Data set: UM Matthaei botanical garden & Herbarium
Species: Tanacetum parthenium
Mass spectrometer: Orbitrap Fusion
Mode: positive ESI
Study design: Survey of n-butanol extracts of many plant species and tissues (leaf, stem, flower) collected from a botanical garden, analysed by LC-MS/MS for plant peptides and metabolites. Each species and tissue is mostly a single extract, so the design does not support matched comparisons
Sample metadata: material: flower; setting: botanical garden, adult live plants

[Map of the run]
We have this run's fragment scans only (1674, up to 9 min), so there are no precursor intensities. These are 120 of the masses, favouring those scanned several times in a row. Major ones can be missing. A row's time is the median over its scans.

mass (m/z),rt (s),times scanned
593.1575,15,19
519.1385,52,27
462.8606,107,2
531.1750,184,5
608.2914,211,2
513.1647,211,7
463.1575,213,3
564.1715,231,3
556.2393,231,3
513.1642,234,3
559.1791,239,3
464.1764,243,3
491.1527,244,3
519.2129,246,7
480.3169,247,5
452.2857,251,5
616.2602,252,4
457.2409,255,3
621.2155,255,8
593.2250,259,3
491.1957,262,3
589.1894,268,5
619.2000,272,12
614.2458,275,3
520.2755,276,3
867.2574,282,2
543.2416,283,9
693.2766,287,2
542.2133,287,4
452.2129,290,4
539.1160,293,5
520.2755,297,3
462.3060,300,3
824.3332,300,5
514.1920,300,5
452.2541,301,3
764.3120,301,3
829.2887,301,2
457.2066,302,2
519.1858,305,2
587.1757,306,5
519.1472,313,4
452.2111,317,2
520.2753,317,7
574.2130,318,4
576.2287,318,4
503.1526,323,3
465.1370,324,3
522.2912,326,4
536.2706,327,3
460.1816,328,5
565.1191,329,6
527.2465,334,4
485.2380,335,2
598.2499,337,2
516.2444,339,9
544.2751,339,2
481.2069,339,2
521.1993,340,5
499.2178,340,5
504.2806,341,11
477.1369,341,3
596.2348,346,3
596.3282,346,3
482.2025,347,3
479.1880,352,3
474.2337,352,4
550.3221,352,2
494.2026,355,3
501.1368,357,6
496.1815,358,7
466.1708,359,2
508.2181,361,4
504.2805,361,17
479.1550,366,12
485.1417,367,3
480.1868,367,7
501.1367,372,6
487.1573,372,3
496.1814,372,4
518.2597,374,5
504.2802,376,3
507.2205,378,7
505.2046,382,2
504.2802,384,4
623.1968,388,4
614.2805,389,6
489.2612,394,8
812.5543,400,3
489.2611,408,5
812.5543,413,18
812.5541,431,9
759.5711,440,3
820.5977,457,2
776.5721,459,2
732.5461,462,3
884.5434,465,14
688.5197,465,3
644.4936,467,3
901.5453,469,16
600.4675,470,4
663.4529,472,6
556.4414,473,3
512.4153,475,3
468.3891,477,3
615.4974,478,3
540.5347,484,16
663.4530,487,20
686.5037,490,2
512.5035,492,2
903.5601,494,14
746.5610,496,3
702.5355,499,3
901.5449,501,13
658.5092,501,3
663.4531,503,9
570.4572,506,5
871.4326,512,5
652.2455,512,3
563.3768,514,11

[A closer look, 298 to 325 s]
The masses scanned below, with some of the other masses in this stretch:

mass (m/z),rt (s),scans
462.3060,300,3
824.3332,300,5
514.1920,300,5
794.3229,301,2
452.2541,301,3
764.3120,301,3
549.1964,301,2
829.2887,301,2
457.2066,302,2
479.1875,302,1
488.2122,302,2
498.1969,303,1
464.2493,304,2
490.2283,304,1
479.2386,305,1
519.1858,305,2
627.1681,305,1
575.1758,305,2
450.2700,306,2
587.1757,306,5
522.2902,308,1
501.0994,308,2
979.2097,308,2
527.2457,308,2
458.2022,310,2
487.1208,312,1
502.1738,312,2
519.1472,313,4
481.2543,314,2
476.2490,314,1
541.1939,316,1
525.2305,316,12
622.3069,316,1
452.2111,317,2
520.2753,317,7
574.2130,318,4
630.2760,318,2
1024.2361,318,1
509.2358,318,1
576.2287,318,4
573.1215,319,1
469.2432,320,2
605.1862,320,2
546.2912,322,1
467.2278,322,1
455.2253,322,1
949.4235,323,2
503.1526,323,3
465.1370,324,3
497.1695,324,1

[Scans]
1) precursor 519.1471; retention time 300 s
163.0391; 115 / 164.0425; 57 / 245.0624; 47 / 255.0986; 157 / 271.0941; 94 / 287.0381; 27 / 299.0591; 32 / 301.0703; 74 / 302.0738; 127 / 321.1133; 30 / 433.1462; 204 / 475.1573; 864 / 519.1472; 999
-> Tentative composition C23H28NaO12+. Estimated probability 0.80.
Fragment ions: 163.0391: C9H7O3+; 245.0624: C8H14NaO7+; 255.0986: C14H16NaO3+; 271.0941: C14H16NaO4+; 301.0703: C16H13O6+; 433.1462: C20H26NaO9+; 475.1573: C22H28NaO10+; 519.1472: precursor

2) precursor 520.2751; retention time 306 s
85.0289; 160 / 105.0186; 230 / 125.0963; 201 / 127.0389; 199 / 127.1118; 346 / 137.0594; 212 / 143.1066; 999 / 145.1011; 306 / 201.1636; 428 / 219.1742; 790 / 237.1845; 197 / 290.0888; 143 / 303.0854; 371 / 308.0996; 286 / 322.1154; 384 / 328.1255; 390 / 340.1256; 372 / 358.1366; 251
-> Tentative composition C24H42NO11+. Estimated probability 0.84.
Fragment ions: 85.0289: C4H5O2+; 105.0186: C3H5O4+; 125.0963: C8H13O+; 127.0389: C6H7O3+; 127.1118: C8H15O+; 137.0594: C8H9O2+; 143.1066: C8H15O2+; 145.1011: C11H13+; 201.1636: C15H21+; 219.1742: C15H23O+; 237.1845: C15H25O2+; 290.0888: C11H16NO8+; 328.1255: C11H22NO10+; 340.1256: C12H22NO10+; 358.1366: C12H24NO11+

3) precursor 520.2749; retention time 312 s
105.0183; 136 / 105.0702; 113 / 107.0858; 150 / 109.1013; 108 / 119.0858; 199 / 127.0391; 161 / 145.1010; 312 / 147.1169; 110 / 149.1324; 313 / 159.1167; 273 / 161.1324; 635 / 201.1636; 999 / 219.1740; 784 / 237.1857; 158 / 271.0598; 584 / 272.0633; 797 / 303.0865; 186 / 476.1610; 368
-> Likely formula C24H38O11 ([M+NH4]+, ion C24H42NO11+). Estimated probability 0.95.
Fragment ions: 105.0183: C3H5O4+; 105.0702: C8H9+; 107.0858: C8H11+; 109.1013: C8H13+; 119.0858: C9H11+; 127.0391: C6H7O3+; 145.1010: C11H13+; 147.1169: C11H15+; 149.1324: C11H17+; 159.1167: C12H15+; 161.1324: C12H17+; 201.1636: C15H21+; 219.1740: C15H23O+; 237.1857: C15H25O2+; 271.0598: C15H11O5+

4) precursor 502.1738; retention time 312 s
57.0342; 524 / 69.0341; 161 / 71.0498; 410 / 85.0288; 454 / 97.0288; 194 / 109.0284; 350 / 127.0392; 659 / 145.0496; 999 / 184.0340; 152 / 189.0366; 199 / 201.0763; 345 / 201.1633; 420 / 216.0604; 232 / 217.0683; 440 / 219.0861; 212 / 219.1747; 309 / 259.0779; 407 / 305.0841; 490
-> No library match. Tentative formulas, best first: C22H32NO10S+, score 0.68. If C22H32NO10S+: peaks explained: 305.0841 C16H17O4S+, 259.0779 C15H15O2S+, 219.1747 C15H23O+, 219.0861 C9H15O6+, 217.0683 C13H13OS+, 201.1633 C15H21+, 201.0763 C9H13O5+, 189.0366 C11H9OS+, 145.0496 C6H9O4+, 127.0392 C6H7O3+, 109.0284 C6H5O2+, 97.0288 C5H5O2+, 85.0288 C4H5O2+, 71.0498 C4H7O+, 69.0341 C4H5O+, 57.0342 C3H5O+.

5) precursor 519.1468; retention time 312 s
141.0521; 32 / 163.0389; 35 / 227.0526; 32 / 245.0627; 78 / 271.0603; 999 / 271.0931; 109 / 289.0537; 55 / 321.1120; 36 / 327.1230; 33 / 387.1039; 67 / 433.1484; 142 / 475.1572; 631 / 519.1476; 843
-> Likely formula C23H28O12 ([M+Na]+, ion C23H28NaO12+). Estimated probability 0.91.
Fragment ions: 245.0627: C8H14NaO7+; 271.0603: C15H11O5+; 271.0931: C14H16NaO4+; 289.0537: C9H14NaO9+; 387.1039: C18H20NaO8+; 433.1484: C20H26NaO9+; 475.1572: C22H28NaO10+; 519.1476: precursor

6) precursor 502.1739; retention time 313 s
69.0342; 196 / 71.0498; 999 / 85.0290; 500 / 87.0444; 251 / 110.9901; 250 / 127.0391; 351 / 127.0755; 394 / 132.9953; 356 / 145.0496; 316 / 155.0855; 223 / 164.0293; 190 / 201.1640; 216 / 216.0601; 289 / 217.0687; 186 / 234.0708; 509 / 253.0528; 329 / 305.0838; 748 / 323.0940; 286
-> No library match. Tentative formulas, best first: C22H32NO10S+, score 0.68. If C22H32NO10S+: fragment formulas: 323.0940 C16H19O5S+, 305.0838 C16H17O4S+, 253.0528 C12H13O4S+, 217.0687 C13H13OS+, 201.1640 C15H21+, 155.0855 C12H11+, 145.0496 C6H9O4+, 132.9953 C4H5O3S+, 127.0755 C7H11O2+, 127.0391 C6H7O3+, 110.9901 C5H3OS+, 87.0444 C4H7O2+, 85.0290 C4H5O2+, 71.0498 C4H7O+, 69.0342 C4H5O+.

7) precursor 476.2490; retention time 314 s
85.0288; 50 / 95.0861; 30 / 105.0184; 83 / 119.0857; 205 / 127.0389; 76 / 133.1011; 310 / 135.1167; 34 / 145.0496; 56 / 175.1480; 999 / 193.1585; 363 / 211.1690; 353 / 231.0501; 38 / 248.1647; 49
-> Likely formula C22H34O10 ([M+NH4]+, ion C22H38NO10+). Estimated probability 0.94.
Possible structures for C22H34O10 [M+NH4]+ (probability): CC1=CC(=O)CC(C)(C)C1CCC(C)OC1OC(COC(=O)CC(=O)O)C(O)C(O)C1O: 0.38; CC(=O)CCC1=C(C)CC(OC2OC(COC(=O)CC(=O)O)C(O)C(O)C2O)CC1(C)C (in silico): 0.04; not listed: 0.58
Fragment ions: 85.0288: C4H5O2+; 105.0184: C3H5O4+; 119.0857: C9H11+; 127.0389: C6H7O3+; 133.1011: C10H13+; 145.0496: C6H9O4+; 175.1480: C13H19+; 193.1585: C13H21O+; 211.1690: C13H23O2+; 248.1647: C15H22NO2+

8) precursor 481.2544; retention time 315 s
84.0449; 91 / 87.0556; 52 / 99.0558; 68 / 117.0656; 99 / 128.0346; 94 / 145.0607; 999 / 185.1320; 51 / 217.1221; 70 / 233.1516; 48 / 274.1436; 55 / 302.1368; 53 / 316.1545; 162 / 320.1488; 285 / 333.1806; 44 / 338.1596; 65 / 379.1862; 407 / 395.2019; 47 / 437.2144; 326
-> Likely formula C24H36N2O8 ([M+H]+, ion C24H37N2O8+). Estimated probability 0.80.
Fragment ions: 84.0449: C4H6NO+; 87.0556: C3H7N2O+; 99.0558: C4H7N2O+; 117.0656: C4H9N2O2+; 128.0346: C5H6NO3+; 145.0607: C5H9N2O3+; 185.1320: C14H17+; 217.1221: C14H17O2+; 274.1436: C16H20NO3+; 316.1545: C18H22NO4+; 320.1488: C17H22NO5+; 333.1806: C18H25N2O4+; 338.1596: C17H24NO6+; 379.1862: C19H27N2O6+

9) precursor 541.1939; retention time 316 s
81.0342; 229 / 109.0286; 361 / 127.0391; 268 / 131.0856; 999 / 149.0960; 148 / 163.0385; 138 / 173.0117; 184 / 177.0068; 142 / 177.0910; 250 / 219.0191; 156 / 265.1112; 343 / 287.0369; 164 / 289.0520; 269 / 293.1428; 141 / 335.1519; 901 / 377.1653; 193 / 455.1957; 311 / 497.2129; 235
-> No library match. Formula: undetermined. Losses from the precursor: C3H2O3 to 455.1957. By mass alone: 131.0856 C10H11+, 127.0391 C6H7O3+, 109.0286 C6H5O2+, 81.0342 C5H5O+.

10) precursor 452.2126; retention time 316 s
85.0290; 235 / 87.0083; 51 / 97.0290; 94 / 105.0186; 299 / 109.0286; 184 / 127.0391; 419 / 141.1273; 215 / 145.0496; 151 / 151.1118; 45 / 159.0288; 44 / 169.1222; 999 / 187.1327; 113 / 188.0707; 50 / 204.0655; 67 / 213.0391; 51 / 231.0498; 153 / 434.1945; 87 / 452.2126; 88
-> Likely formula C19H30O11 ([M+NH4]+, ion C19H34NO11+). Estimated probability 0.95.
Fragment ions: 85.0290: C4H5O2+; 87.0083: C3H3O3+; 97.0290: C5H5O2+; 105.0186: C3H5O4+; 109.0286: C6H5O2+; 127.0391: C6H7O3+; 141.1273: C9H17O+; 145.0496: C6H9O4+; 151.1118: C10H15O+; 159.0288: C6H7O5+; 169.1222: C10H17O2+; 187.1327: C10H19O3+; 188.0707: C11H10NO2+; 204.0655: C11H10NO3+; 213.0391: C9H9O6+; 231.0498: C9H11O7+; 452.2126: precursor

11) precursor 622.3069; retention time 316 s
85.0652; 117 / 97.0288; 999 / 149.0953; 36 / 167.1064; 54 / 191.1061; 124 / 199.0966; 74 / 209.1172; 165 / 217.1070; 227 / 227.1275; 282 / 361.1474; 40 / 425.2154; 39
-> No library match. Formula: undetermined. By mass alone: 97.0288 C5H5O2+, 85.0652 C5H9O+.

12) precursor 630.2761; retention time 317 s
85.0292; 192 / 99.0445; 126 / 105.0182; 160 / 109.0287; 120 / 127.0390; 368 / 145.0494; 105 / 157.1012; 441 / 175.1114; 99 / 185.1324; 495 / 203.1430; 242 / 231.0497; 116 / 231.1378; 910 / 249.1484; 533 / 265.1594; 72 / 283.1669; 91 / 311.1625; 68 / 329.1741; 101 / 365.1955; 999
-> Likely formula C29H40O14 ([M+NH4]+, ion C29H44NO14+). Estimated probability 0.97. Likely class: Prenol lipids.
Fragment ions: 85.0292: C4H5O2+; 99.0445: C5H7O2+; 105.0182: C3H5O4+; 109.0287: C6H5O2+; 127.0390: C6H7O3+; 145.0494: C6H9O4+; 157.1012: C12H13+; 175.1114: C12H15O+; 185.1324: C14H17+; 203.1430: C14H19O+; 231.0497: C9H11O7+; 231.1378: C15H19O2+; 249.1484: C15H21O3+; 265.1594: C19H21O+; 329.1741: C20H25O4+; 365.1955: C20H29O6+

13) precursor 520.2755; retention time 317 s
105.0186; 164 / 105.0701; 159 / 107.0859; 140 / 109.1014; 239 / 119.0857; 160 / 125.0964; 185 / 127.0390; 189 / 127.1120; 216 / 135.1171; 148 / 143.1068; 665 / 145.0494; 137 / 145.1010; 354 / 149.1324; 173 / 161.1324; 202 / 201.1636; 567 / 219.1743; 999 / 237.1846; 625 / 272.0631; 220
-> Likely formula C24H38O11 ([M+NH4]+, ion C24H42NO11+). Estimated probability 0.91.
Fragment ions: 105.0186: C3H5O4+; 105.0701: C8H9+; 107.0859: C8H11+; 109.1014: C8H13+; 119.0857: C9H11+; 125.0964: C8H13O+; 127.0390: C6H7O3+; 127.1120: C8H15O+; 135.1171: C10H15+; 143.1068: C8H15O2+; 145.0494: C6H9O4+; 145.1010: C11H13+; 149.1324: C11H17+; 161.1324: C12H17+; 201.1636: C15H21+; 219.1743: C15H23O+; 237.1846: C15H25O2+

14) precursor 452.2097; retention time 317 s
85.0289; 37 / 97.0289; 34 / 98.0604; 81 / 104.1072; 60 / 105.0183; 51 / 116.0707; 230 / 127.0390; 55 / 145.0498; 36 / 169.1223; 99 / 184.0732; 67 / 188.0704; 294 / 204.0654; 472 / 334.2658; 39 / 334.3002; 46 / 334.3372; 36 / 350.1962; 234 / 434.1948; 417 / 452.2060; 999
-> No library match. Formula: undetermined. By mass alone: 116.0707 C5H10NO2+, 105.0183 C3H5O4+, 104.1072 C5H14NO+, 98.0604 C5H8NO+, 97.0289 C5H5O2+, 85.0289 C4H5O2+.

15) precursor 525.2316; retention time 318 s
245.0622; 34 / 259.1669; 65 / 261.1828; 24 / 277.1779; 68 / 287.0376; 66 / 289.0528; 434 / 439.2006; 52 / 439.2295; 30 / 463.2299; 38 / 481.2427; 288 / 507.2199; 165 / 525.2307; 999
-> Likely formula C24H38O11 ([M+Na]+, ion C24H38NaO11+). Estimated probability 0.93.
Fragment ions: 245.0622: C8H14NaO7+; 259.1669: C15H24NaO2+; 261.1828: C15H26NaO2+; 277.1779: C15H26NaO3+; 287.0376: C9H12NaO9+; 289.0528: C9H14NaO9+; 439.2295: C21H36NaO8+; 463.2299: C23H36NaO8+; 481.2427: C23H38NaO9+; 507.2199: C24H36NaO10+; 525.2307: precursor

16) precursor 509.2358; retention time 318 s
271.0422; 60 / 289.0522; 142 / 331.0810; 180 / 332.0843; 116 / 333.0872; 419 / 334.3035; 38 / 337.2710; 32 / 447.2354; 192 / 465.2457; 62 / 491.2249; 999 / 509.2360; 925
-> Tentative composition C26H37O10+. A better scan would help confirm this.

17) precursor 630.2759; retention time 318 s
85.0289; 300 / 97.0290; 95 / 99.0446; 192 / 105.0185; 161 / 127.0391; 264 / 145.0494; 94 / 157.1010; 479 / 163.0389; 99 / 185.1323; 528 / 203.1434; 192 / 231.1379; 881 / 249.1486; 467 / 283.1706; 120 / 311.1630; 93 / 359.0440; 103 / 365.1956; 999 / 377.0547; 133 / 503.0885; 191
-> Likely formula C29H40O14 ([M+NH4]+, ion C29H44NO14+). Estimated probability 0.98. Likely class: Prenol lipids.
Fragment ions: 85.0289: C4H5O2+; 97.0290: C5H5O2+; 99.0446: C5H7O2+; 105.0185: C3H5O4+; 127.0391: C6H7O3+; 145.0494: C6H9O4+; 157.1010: C12H13+; 163.0389: C9H7O3+; 185.1323: C14H17+; 203.1434: C14H19O+; 231.1379: C15H19O2+; 249.1486: C15H21O3+; 283.1706: C19H23O2+; 311.1630: C20H23O3+; 365.1956: C20H29O6+

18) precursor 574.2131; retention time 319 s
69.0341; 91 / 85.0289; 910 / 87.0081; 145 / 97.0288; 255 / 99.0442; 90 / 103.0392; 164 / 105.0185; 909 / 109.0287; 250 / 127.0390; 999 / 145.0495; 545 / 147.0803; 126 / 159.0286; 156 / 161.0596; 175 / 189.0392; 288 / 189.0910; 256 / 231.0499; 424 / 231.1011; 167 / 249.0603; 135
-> Likely formula C25H32O14 ([M+NH4]+, ion C25H36NO14+). Estimated probability 0.97.
Fragment ions: 69.0341: C4H5O+; 85.0289: C4H5O2+; 87.0081: C3H3O3+; 97.0288: C5H5O2+; 99.0442: C5H7O2+; 103.0392: C4H7O3+; 105.0185: C3H5O4+; 109.0287: C6H5O2+; 127.0390: C6H7O3+; 145.0495: C6H9O4+; 147.0803: C10H11O+; 159.0286: C6H7O5+; 161.0596: C10H9O2+; 189.0392: C7H9O6+; 189.0910: C12H13O2+; 231.0499: C9H11O7+; 231.1011: C14H15O3+; 249.0603: C9H13O8+

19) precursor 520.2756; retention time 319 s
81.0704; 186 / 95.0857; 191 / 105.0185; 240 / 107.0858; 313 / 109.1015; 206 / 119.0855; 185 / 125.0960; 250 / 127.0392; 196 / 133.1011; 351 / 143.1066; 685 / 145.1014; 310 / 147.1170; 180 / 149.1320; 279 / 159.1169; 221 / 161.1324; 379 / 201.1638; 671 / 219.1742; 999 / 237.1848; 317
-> Likely formula C24H38O11 ([M+NH4]+, ion C24H42NO11+). Estimated probability 0.94.
Fragment ions: 81.0704: C6H9+; 95.0857: C7H11+; 105.0185: C3H5O4+; 107.0858: C8H11+; 109.1015: C8H13+; 119.0855: C9H11+; 125.0960: C8H13O+; 127.0392: C6H7O3+; 133.1011: C10H13+; 143.1066: C8H15O2+; 145.1014: C11H13+; 147.1170: C11H15+; 149.1320: C11H17+; 159.1169: C12H15+; 161.1324: C12H17+; 201.1638: C15H21+; 219.1742: C15H23O+; 237.1848: C15H25O2+

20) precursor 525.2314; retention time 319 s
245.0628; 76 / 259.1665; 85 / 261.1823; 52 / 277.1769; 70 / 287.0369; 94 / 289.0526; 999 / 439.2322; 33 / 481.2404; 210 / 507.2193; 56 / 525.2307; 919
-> Likely formula C24H38O11 ([M+Na]+, ion C24H38NaO11+). Estimated probability 0.95.
Fragment ions: 245.0628: C8H14NaO7+; 259.1665: C15H24NaO2+; 261.1823: C15H26NaO2+; 277.1769: C15H26NaO3+; 287.0369: C9H12NaO9+; 289.0526: C9H14NaO9+; 481.2404: C23H38NaO9+; 507.2193: C24H36NaO10+; 525.2307: precursor

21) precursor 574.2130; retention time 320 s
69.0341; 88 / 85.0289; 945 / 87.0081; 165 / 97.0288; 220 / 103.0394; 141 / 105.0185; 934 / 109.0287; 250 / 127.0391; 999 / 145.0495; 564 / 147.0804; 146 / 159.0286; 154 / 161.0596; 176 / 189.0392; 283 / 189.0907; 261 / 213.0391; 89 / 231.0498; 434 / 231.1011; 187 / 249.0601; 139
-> Likely formula C25H32O14 ([M+NH4]+, ion C25H36NO14+). Estimated probability 0.97.
Fragment ions: 69.0341: C4H5O+; 85.0289: C4H5O2+; 87.0081: C3H3O3+; 97.0288: C5H5O2+; 103.0394: C4H7O3+; 105.0185: C3H5O4+; 109.0287: C6H5O2+; 127.0391: C6H7O3+; 145.0495: C6H9O4+; 147.0804: C10H11O+; 159.0286: C6H7O5+; 161.0596: C10H9O2+; 189.0392: C7H9O6+; 189.0907: C12H13O2+; 213.0391: C9H9O6+; 231.0498: C9H11O7+; 231.1011: C14H15O3+; 249.0601: C9H13O8+

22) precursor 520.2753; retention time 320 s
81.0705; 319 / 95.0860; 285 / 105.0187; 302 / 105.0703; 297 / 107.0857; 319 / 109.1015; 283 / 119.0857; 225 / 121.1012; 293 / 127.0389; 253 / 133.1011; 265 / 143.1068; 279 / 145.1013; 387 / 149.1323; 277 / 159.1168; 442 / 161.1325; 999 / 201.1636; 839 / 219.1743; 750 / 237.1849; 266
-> Likely formula C24H38O11 ([M+NH4]+, ion C24H42NO11+). Estimated probability 0.91.
Fragment ions: 81.0705: C6H9+; 95.0860: C7H11+; 105.0187: C3H5O4+; 105.0703: C8H9+; 107.0857: C8H11+; 109.1015: C8H13+; 119.0857: C9H11+; 121.1012: C9H13+; 127.0389: C6H7O3+; 133.1011: C10H13+; 143.1068: C8H15O2+; 145.1013: C11H13+; 149.1323: C11H17+; 159.1168: C12H15+; 161.1325: C12H17+; 201.1636: C15H21+; 219.1743: C15H23O+; 237.1849: C15H25O2+

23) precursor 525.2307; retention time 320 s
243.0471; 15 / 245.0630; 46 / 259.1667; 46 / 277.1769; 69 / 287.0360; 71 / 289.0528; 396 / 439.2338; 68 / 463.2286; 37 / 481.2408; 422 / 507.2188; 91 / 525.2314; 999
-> Likely formula C24H38O11 ([M+Na]+, ion C24H38NaO11+). Estimated probability 0.93.
Fragment ions: 245.0630: C8H14NaO7+; 259.1667: C15H24NaO2+; 277.1769: C15H26NaO3+; 289.0528: C9H14NaO9+; 439.2338: C23H35O8+; 463.2286: C23H36NaO8+; 481.2408: C23H38NaO9+; 507.2188: C24H36NaO10+; 525.2314: precursor

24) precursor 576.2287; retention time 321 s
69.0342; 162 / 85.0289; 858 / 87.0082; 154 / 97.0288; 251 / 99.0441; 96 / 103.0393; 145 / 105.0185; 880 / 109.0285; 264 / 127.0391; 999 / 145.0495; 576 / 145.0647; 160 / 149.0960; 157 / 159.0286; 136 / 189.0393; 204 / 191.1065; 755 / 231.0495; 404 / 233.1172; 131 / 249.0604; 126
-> Likely formula C25H34O14 ([M+NH4]+, ion C25H38NO14+). Estimated probability 0.99.
Fragment ions: 69.0342: C4H5O+; 85.0289: C4H5O2+; 87.0082: C3H3O3+; 97.0288: C5H5O2+; 99.0441: C5H7O2+; 103.0393: C4H7O3+; 105.0185: C3H5O4+; 109.0285: C6H5O2+; 127.0391: C6H7O3+; 145.0495: C6H9O4+; 145.0647: C10H9O+; 149.0960: C10H13O+; 159.0286: C6H7O5+; 189.0393: C7H9O6+; 191.1065: C12H15O2+; 231.0495: C9H11O7+; 233.1172: C14H17O3+; 249.0604: C9H13O8+

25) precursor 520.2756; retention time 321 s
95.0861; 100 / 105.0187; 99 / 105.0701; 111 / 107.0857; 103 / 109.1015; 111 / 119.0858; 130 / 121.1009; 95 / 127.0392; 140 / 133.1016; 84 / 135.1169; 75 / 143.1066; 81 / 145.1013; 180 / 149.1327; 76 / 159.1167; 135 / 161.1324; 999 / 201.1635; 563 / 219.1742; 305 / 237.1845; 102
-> Likely formula C24H38O11 ([M+NH4]+, ion C24H42NO11+). Estimated probability 0.96.
Fragment ions: 95.0861: C7H11+; 105.0187: C3H5O4+; 105.0701: C8H9+; 107.0857: C8H11+; 109.1015: C8H13+; 119.0858: C9H11+; 121.1009: C9H13+; 127.0392: C6H7O3+; 133.1016: C10H13+; 135.1169: C10H15+; 143.1066: C8H15O2+; 145.1013: C11H13+; 149.1327: C11H17+; 159.1167: C12H15+; 161.1324: C12H17+; 201.1635: C15H21+; 219.1742: C15H23O+; 237.1845: C15H25O2+

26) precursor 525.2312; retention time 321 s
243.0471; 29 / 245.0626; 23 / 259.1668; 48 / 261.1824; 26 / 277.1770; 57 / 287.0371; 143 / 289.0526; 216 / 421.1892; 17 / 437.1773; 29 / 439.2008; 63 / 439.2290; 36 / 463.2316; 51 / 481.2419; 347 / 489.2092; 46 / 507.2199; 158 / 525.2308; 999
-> Likely formula C24H38O11 ([M+Na]+, ion C24H38NaO11+). Estimated probability 0.90.
Fragment ions: 243.0471: C8H12NaO7+; 245.0626: C8H14NaO7+; 259.1668: C15H24NaO2+; 261.1824: C15H26NaO2+; 277.1770: C15H26NaO3+; 287.0371: C9H12NaO9+; 289.0526: C9H14NaO9+; 437.1773: C20H30NaO9+; 439.2290: C21H36NaO8+; 463.2316: C23H36NaO8+; 481.2419: C23H38NaO9+; 507.2199: C24H36NaO10+; 525.2308: precursor

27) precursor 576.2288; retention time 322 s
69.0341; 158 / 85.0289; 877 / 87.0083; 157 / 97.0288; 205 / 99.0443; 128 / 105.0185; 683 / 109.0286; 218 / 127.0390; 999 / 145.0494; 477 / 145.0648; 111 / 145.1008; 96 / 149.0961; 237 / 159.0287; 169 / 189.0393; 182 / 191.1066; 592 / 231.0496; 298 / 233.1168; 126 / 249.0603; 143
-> Likely formula C25H34O14 ([M+NH4]+, ion C25H38NO14+). Estimated probability 0.99.
Fragment ions: 69.0341: C4H5O+; 85.0289: C4H5O2+; 87.0083: C3H3O3+; 97.0288: C5H5O2+; 99.0443: C5H7O2+; 105.0185: C3H5O4+; 109.0286: C6H5O2+; 127.0390: C6H7O3+; 145.0494: C6H9O4+; 145.0648: C10H9O+; 145.1008: C11H13+; 149.0961: C10H13O+; 159.0287: C6H7O5+; 189.0393: C7H9O6+; 191.1066: C12H15O2+; 231.0496: C9H11O7+; 233.1168: C14H17O3+; 249.0603: C9H13O8+

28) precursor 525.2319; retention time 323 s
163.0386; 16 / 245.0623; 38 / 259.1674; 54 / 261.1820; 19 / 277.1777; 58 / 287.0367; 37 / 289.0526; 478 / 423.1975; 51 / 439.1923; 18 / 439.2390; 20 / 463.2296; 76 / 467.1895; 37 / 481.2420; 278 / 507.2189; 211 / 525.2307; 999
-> Likely formula C24H38O11 ([M+Na]+, ion C24H38NaO11+). Estimated probability 0.91.
Fragment ions: 245.0623: C8H14NaO7+; 259.1674: C15H24NaO2+; 277.1777: C15H26NaO3+; 287.0367: C9H12NaO9+; 289.0526: C9H14NaO9+; 423.1975: C20H32NaO8+; 463.2296: C23H36NaO8+; 481.2420: C23H38NaO9+; 507.2189: C24H36NaO10+; 525.2307: precursor

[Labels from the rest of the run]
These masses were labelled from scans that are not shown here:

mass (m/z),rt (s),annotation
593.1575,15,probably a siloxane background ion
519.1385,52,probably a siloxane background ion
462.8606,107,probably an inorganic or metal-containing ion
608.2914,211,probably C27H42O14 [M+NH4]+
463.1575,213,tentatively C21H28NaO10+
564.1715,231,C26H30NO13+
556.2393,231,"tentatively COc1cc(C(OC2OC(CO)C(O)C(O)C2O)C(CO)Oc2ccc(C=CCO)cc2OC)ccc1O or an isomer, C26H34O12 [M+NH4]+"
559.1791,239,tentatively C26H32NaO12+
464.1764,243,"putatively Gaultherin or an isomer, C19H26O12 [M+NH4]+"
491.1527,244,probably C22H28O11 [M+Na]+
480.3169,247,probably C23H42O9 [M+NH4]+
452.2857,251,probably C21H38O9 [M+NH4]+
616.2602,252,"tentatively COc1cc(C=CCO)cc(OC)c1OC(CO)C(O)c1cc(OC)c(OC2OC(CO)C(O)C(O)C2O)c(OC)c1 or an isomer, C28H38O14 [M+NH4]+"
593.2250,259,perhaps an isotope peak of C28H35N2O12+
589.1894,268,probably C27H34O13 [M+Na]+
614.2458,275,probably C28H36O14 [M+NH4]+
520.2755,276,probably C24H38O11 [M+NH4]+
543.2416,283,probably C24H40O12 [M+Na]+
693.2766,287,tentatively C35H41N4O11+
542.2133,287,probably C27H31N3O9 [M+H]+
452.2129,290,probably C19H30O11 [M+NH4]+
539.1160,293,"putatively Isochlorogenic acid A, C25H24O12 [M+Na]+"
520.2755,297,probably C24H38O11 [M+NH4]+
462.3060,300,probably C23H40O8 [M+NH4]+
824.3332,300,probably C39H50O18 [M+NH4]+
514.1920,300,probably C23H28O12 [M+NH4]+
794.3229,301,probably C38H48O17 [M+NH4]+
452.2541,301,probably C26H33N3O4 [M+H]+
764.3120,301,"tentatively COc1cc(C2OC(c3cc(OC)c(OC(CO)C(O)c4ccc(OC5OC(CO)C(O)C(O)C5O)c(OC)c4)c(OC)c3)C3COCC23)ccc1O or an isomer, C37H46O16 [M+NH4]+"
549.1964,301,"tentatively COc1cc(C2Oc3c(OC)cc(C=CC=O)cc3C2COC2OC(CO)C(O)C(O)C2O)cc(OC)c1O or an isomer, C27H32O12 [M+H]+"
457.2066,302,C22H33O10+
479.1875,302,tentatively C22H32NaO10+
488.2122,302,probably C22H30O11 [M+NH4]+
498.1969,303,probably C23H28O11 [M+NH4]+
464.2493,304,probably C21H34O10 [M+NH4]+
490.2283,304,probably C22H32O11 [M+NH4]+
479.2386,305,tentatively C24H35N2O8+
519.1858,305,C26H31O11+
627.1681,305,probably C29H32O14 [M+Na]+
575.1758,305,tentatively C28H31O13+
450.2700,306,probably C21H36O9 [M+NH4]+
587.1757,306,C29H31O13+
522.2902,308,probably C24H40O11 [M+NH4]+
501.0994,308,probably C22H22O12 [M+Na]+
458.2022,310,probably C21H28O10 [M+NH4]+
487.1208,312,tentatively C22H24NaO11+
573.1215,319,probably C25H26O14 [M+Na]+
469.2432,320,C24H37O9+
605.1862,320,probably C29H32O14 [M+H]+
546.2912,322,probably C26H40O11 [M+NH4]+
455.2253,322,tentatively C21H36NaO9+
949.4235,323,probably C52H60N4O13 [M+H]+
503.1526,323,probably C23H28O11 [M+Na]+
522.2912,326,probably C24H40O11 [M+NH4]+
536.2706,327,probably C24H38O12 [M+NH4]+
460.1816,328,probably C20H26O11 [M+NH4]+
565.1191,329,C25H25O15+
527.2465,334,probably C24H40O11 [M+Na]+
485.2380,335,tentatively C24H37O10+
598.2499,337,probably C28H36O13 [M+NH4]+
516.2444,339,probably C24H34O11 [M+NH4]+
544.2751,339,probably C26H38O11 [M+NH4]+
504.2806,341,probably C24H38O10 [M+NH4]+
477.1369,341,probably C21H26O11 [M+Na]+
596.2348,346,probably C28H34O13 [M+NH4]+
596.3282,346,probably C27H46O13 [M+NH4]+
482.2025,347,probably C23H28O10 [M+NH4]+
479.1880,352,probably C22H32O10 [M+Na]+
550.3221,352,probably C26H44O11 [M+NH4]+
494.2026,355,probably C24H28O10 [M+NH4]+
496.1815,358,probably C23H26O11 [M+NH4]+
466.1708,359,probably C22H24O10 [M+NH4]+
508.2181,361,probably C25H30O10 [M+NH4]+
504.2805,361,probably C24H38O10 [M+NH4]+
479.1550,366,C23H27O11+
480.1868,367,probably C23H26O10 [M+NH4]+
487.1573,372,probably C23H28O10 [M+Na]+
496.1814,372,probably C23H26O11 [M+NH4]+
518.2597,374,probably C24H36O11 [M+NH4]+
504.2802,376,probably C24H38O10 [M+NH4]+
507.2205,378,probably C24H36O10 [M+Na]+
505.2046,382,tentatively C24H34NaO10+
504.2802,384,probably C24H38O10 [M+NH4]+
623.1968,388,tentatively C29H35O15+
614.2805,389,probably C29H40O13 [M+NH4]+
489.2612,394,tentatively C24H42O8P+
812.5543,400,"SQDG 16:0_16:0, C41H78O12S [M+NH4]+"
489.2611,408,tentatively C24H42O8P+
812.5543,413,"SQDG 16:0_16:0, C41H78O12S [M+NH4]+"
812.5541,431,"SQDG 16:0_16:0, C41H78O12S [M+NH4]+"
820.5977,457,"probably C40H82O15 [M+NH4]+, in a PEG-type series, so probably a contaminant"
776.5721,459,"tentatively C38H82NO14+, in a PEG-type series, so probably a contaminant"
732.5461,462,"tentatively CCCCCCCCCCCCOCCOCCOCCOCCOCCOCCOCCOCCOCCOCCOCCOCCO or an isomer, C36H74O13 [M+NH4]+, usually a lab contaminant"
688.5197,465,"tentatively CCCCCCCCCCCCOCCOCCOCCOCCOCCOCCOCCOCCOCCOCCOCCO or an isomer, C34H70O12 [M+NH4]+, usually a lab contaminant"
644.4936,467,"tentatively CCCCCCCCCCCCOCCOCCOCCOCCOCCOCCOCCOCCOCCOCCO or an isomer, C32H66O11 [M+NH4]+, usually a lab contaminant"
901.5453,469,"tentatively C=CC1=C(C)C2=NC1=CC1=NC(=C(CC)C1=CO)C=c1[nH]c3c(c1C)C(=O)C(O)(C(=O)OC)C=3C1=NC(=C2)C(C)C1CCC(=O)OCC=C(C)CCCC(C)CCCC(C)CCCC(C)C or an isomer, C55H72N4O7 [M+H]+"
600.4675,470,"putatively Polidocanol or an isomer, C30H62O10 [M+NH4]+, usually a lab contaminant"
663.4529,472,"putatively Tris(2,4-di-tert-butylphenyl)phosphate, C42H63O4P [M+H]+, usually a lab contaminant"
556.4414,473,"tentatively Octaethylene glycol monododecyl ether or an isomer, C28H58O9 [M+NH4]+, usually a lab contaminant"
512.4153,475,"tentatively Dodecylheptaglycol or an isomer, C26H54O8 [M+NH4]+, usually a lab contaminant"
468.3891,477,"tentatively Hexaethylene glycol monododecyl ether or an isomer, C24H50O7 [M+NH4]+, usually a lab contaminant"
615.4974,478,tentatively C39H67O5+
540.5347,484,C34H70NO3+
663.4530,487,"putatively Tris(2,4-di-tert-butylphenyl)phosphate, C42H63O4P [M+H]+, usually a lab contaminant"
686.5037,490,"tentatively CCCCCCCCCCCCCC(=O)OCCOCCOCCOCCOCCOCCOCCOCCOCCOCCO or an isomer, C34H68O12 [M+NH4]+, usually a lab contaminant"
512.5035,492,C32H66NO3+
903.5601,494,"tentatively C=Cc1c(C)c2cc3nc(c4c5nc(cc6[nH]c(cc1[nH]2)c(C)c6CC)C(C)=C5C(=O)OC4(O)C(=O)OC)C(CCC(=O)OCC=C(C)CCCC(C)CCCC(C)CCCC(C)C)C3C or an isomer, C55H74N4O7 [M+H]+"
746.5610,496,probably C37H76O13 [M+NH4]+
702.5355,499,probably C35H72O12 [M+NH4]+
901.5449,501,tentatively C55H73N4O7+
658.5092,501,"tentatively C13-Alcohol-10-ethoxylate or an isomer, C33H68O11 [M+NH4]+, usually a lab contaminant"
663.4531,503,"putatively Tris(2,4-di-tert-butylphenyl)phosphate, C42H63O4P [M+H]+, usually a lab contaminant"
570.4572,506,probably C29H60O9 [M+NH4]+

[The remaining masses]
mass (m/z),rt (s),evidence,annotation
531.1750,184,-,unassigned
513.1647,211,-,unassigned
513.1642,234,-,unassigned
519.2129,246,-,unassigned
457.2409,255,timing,probably [M+Na]+ of the molecule that gives 452.2857 (C21H38O9)
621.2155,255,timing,probably [M+Na]+ of the molecule that gives 616.2602 (C28H38O14)
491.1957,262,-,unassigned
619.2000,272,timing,probably [M+Na]+ of the molecule that gives 614.2458 (C28H36O14)
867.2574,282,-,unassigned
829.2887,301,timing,probably [M+Na]+ of the molecule that gives 824.3332 (C39H50O18)
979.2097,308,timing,probably [2M+Na]+ of the molecule that gives 501.0994 (C22H22O12)
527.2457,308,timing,probably [M+Na]+ of the molecule that gives 522.2902 (C24H40O11)
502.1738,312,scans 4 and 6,unassigned
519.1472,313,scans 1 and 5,probably C23H28O12 [M+Na]+
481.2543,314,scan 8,probably C24H36N2O8 [M+H]+
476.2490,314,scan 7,probably C22H34O10 [M+NH4]+
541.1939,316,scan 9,unassigned
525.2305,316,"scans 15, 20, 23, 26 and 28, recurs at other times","probably C24H38O11 [M+Na]+ (perhaps background, or a peak's tail)"
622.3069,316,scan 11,unassigned
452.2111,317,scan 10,probably C19H30O11 [M+NH4]+
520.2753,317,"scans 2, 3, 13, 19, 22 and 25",probably C24H38O11 [M+NH4]+
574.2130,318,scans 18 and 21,probably C25H32O14 [M+NH4]+
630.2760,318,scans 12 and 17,probably C29H40O14 [M+NH4]+
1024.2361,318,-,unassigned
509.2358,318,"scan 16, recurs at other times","tentatively C26H37O10+ (perhaps background, or a peak's tail)"
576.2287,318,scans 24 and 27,probably C25H34O14 [M+NH4]+
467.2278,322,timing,probably [M+H-2H2O]+ of the molecule that gives 520.2753 (C24H38O11)
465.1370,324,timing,probably [M+Na]+ of the molecule that gives 460.1816 (C20H26O11)
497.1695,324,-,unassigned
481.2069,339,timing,probably [M+H-H2O]+ of the molecule that gives 516.2444 (C24H34O11)
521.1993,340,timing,probably [M+Na]+ of the molecule that gives 516.2444 (C24H34O11)
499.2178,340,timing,probably [M+H]+ of the molecule that gives 516.2444 (C24H34O11)
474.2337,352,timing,probably [M+NH4]+ of the molecule that gives 479.1880 (C22H32O10)
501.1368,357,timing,probably [M+Na]+ of the molecule that gives 496.1815 (C23H26O11)
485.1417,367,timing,probably [M+Na]+ of the molecule that gives 480.1868 (C23H26O10)
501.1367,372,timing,probably [M+Na]+ of the molecule that gives 496.1814 (C23H26O11)
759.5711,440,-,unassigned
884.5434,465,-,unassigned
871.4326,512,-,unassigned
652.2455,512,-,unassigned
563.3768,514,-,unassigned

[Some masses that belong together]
- At 251 s, 2 masses probably come from one molecule, C21H38O9: 452.2857 [M+NH4]+ and 457.2409 [M+Na]+.
- At 252 s, 2 masses probably come from one molecule, tentatively COc1cc(C=CCO)cc(OC)c1OC(CO)C(O)c1cc(OC)c(OC2OC(CO)C(O)C(O)C2O)c(OC)c1 or an isomer (C28H38O14): 616.2602 [M+NH4]+ and 621.2155 [M+Na]+.
- At 275 s, 2 masses probably come from one molecule, C28H36O14: 614.2458 [M+NH4]+ and 619.2000 [M+Na]+.
- At 300 s, 2 masses probably come from one molecule, C39H50O18: 824.3332 [M+NH4]+ and 829.2887 [M+Na]+.
- At 308 s, 2 masses probably come from one molecule, C24H40O11: 522.2902 [M+NH4]+ and 527.2457 [M+Na]+.
- At 308 s, 2 masses probably come from one molecule, C22H22O12: 501.0994 [M+Na]+ and 979.2097 [2M+Na]+.
- At 317 s, 2 masses probably come from one molecule, C24H38O11: 520.2753 [M+NH4]+ and 467.2278 [M+H-2H2O]+.
- At 328 s, 2 masses probably come from one molecule, C20H26O11: 460.1816 [M+NH4]+ and 465.1370 [M+Na]+.
- At 339 s, 4 masses probably come from one molecule, C24H34O11: 516.2444 [M+NH4]+, 499.2178 [M+H]+, 521.1993 [M+Na]+ and 481.2069 [M+H-H2O]+.
- At 352 s, 2 masses probably come from one molecule, C22H32O10: 479.1880 [M+Na]+ and 474.2337 [M+NH4]+.
- At 358 s, 2 masses probably come from one molecule, C23H26O11: 496.1815 [M+NH4]+ and 501.1368 [M+Na]+.
- At 367 s, 2 masses probably come from one molecule, C23H26O10: 480.1868 [M+NH4]+ and 485.1417 [M+Na]+.
- At 372 s, 2 masses probably come from one molecule, C23H26O11: 496.1814 [M+NH4]+ and 501.1367 [M+Na]+.